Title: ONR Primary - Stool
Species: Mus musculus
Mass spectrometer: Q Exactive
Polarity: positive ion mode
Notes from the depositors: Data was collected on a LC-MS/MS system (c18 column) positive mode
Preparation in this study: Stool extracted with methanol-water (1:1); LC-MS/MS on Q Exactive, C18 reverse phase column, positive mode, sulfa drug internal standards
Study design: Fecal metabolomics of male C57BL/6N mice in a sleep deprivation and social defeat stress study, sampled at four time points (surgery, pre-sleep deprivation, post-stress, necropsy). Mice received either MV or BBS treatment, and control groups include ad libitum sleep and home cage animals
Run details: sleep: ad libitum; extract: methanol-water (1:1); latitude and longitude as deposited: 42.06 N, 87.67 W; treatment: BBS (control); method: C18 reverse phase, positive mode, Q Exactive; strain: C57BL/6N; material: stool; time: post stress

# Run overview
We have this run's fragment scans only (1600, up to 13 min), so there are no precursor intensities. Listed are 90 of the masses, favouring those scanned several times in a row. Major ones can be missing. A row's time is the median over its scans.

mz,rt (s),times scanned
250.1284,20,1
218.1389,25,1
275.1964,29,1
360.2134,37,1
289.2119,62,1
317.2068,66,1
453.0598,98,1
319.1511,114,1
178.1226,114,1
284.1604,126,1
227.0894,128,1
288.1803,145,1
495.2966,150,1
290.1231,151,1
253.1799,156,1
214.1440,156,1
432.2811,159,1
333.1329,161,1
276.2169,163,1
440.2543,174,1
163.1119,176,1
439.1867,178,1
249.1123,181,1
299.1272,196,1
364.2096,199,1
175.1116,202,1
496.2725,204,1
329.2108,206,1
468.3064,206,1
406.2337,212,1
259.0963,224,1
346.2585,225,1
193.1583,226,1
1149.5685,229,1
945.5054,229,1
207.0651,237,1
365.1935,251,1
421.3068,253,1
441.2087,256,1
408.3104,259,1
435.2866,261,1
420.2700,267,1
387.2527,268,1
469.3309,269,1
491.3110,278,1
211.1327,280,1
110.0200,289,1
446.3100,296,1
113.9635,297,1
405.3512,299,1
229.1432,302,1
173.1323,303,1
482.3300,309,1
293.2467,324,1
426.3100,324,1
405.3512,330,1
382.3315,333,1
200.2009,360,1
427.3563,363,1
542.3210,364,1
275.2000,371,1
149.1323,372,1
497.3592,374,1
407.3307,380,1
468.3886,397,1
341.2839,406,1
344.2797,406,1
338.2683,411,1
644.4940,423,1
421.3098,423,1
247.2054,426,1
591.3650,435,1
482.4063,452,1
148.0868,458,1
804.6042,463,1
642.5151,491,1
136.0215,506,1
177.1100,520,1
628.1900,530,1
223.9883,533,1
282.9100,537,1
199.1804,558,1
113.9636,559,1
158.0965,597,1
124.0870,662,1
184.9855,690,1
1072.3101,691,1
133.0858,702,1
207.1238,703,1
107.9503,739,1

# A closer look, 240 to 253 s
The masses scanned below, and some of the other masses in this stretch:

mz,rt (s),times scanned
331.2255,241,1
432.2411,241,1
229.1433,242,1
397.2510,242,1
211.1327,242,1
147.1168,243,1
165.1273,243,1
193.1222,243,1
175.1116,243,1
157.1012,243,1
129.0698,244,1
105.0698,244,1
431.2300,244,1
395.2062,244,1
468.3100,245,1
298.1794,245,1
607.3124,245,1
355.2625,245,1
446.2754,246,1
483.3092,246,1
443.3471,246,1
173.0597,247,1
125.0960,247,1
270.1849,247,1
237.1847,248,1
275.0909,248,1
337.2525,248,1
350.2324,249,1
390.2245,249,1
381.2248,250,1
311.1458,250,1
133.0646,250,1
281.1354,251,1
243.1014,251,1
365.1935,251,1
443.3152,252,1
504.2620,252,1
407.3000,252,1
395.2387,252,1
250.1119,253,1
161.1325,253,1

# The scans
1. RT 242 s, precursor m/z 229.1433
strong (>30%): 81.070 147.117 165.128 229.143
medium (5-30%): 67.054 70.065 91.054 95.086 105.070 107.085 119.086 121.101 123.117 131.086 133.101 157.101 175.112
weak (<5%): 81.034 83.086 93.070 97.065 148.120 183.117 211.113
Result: Neutral losses: 3 H2O to 175.112, CH2O2 + H2O to 165.128. Probably FA 12:2;O2, C12H20O4, as [M+H]+.

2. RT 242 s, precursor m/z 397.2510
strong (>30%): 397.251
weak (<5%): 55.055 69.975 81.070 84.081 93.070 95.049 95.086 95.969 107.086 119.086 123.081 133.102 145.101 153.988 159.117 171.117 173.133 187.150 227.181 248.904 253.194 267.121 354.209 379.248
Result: Fragments with one fitting formula: 123.081 C8H11O+, 107.086 C8H11+, 95.086 C7H11+, 84.081 C5H10N+, 81.070 C6H9+. Possible markers: 84.081 (lysine or pipecolate immonium). Ranked ion formulas (unconfirmed): C21H37N2O3S+, score 0.14.

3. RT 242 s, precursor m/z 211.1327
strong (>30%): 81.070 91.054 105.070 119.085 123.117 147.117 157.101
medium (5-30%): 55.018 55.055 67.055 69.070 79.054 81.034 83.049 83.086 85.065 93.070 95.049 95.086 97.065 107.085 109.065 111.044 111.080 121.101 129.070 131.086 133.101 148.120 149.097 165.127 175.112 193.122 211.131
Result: Appears at about the same time as scan 1, and the two masses fit one molecule, C12H20O4, as [M+H]+ there and [M+H-H2O]+ here. Neutral losses: 2 H2O to 175.112, CH2O2 to 165.127, 3 H2O to 157.101, CH2O2 + H2O to 147.117. Fragments: 157.101 C12H13+, 147.117 C11H15+, 119.085 C9H11+, 105.070 C8H9+, 91.054 C7H7+, 81.070 C6H9+. A weak lead: FA 12:2;O2, C12H20O4, [M+H-H2O]+.

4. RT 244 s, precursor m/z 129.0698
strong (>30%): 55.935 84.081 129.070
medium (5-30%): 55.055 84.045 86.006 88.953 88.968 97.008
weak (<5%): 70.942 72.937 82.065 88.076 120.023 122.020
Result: Fragments with one fitting formula: 55.055 C4H7+.

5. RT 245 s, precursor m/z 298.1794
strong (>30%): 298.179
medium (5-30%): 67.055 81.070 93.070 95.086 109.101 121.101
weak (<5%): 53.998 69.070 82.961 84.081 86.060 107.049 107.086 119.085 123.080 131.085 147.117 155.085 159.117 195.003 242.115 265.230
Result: Ion formula probably C19H24NO2+. This scan alone may not settle the call.

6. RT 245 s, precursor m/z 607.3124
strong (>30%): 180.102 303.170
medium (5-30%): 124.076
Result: Assigned ions: 303.170 C17H23N2O3+, 180.102 C10H14NO2+, 124.076 C7H10NO+. Ion formula probably C33H43N4O7+. Likely class: Tetrapyrroles and derivatives.

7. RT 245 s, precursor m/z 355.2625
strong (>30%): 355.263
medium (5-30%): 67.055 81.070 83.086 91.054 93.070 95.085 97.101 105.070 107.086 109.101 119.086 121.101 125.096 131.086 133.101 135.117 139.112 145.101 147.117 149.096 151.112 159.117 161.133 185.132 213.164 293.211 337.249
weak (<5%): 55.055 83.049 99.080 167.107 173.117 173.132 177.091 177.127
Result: Fragments with one fitting formula: 159.117 C12H15+, 121.101 C9H13+, 107.086 C8H11+, 105.070 C8H9+, 81.070 C6H9+.

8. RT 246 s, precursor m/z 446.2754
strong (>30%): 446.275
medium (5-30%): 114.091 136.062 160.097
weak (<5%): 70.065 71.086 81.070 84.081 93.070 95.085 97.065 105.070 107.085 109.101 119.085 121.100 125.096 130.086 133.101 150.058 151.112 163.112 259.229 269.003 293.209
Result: Ion formula probably C23H36N5O4+. This ion alone may not settle the call.

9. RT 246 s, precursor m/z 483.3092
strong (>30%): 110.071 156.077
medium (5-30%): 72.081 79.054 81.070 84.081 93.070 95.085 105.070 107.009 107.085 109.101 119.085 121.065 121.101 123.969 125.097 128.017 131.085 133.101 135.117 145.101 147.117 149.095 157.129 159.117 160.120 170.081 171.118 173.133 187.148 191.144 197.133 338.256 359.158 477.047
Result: Fragments with one fitting formula: 173.133 C13H17+, 156.077 C6H10N3O2+, 145.101 C11H13+, 110.071 C5H8N3+, 84.081 C5H10N+. Possible markers: 110.071 (histidine immonium).

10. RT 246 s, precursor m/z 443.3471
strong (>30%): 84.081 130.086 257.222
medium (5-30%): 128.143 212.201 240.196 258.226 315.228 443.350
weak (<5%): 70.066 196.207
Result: C24H47N2O5+; most likely C24H46N2O5 as [M+H]+. No structure assigned. This scan alone may not settle the call.

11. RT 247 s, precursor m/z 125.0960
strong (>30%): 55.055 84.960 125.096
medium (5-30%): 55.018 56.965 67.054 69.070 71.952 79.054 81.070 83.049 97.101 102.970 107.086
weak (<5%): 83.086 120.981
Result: Neutral losses: H2O to 107.086, CO to 97.101. Fragment formulas: 107.086 C8H11+, 97.101 C7H13+, 81.070 C6H9+, 55.055 C4H7+. C8H13O+; most likely C8H12O as [M+H]+. No structure assigned.

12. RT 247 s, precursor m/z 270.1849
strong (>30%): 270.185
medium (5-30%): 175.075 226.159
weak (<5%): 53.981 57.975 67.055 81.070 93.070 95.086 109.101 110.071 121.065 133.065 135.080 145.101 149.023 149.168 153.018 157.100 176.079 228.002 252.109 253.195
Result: Ion formula probably C18H24NO+. This scan alone may not settle the call.

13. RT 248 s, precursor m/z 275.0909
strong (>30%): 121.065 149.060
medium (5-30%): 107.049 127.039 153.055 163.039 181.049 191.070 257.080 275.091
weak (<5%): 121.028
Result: C15H15O5+; most likely C15H14O5 as [M+H]+. No structure assigned. Likely class: Stilbenes.
Ranked candidates for C15H14O5 [M+H]+:
  0.27 6'-Hydroxy-O-desmethylangolensin, CC(C(=O)c1c(O)cc(O)cc1O)c1ccc(O)cc1
  0.17 3'-Hydroxy-O-desmethylangolensin, CC(C(=O)c1ccc(O)c(O)c1O)c1ccc(O)cc1
  0.14 5'-Hydroxy-O-desmethylangolensin, CC(C(=O)c1cc(O)c(O)cc1O)c1ccc(O)cc1
  0.04 2,5-dihydroxy-4-[1-(4-hydroxyphenyl)ethyl]benzoic acid, CC(c1ccc(O)cc1)c1cc(O)c(C(=O)O)cc1O
  0.38 something else

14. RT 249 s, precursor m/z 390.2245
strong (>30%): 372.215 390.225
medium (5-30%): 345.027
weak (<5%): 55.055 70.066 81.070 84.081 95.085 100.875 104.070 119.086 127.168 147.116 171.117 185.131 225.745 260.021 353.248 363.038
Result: Neutral losses: H2O to 372.215. Assigned ions: 372.215 C20H31NNaO4+, 147.116 C11H15+, 119.086 C9H11+, 104.070 C4H10NO2+, 95.085 C7H11+, 70.066 C4H8N+. Ion formula probably C20H33NNaO5+.

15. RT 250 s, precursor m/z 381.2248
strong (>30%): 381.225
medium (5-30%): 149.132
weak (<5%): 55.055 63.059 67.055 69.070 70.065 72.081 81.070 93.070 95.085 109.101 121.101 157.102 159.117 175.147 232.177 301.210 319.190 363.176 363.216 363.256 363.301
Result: Neutral losses: H2O to 363.216. Fragments with one fitting formula: 159.117 C12H15+, 149.132 C11H17+, 95.085 C7H11+, 81.070 C6H9+, 72.081 C4H10N+.

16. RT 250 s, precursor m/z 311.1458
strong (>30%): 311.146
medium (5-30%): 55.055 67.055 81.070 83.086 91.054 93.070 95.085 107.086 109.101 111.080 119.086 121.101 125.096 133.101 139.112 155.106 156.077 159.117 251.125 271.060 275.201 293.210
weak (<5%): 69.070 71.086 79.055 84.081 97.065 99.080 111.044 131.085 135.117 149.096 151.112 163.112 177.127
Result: Possibly a dimer of the ion at 156.077. Neutral losses: C2H4O2 to 251.125. Fragments with one fitting formula: 111.080 C7H11O+, 109.101 C8H13+, 95.085 C7H11+, 83.086 C6H11+, 81.070 C6H9+.

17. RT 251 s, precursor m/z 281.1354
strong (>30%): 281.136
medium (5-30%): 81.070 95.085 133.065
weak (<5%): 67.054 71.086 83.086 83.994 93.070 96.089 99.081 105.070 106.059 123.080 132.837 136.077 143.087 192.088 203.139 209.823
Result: Fragments with one fitting formula: 95.085 C7H11+, 93.070 C7H9+, 83.086 C6H11+, 81.070 C6H9+, 71.086 C5H11+.

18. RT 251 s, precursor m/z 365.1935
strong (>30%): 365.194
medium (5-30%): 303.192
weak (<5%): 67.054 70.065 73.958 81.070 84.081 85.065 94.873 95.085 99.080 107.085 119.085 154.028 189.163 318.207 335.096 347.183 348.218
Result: Neutral losses: H2O to 347.183. Fragments with one fitting formula: 119.085 C9H11+, 107.085 C8H11+, 95.085 C7H11+, 84.081 C5H10N+, 81.070 C6H9+. Possible markers: 84.081 (lysine or pipecolate immonium).

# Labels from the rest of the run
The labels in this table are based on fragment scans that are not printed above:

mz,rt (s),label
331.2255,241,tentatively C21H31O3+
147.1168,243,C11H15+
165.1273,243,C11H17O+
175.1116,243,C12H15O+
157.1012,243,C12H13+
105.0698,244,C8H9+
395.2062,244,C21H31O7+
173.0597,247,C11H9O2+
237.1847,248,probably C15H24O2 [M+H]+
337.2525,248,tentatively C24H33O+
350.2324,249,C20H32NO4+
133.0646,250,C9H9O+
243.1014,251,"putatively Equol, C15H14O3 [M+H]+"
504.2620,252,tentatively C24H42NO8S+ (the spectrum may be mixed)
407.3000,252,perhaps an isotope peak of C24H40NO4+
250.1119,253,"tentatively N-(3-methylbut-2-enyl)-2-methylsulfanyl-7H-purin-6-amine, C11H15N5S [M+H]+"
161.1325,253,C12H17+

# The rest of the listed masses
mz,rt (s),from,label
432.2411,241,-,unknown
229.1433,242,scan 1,"likely FA 12:2;O2, C12H20O4 [M+H]+"
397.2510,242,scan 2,unknown
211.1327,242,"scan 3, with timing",probably [M+H-H2O]+ of the molecule that gives 229.1433 (likely FA 12:2;O2)
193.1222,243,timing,probably [M+H-2H2O]+ of the molecule that gives 229.1433 (likely FA 12:2;O2)
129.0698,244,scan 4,unknown
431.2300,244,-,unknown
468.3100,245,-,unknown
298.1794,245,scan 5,tentatively C19H24NO2+
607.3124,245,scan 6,tentatively C33H43N4O7+
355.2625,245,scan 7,unknown
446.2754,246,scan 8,tentatively C23H36N5O4+
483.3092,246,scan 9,unknown
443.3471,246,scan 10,probably C24H46N2O5 [M+H]+
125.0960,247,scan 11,probably C8H12O [M+H]+
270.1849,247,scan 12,tentatively C18H24NO+
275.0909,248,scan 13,probably C15H14O5 [M+H]+
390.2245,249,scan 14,tentatively C20H33NNaO5+
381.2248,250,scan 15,unknown
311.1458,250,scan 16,unknown
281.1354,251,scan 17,unknown
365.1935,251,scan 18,unknown
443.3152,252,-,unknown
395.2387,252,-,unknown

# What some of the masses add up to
- At 242 s, 3 masses probably come from one molecule, likely FA 12:2;O2 (C12H20O4): 229.1433 [M+H]+, 211.1327 [M+H-H2O]+ and 193.1222 [M+H-2H2O]+.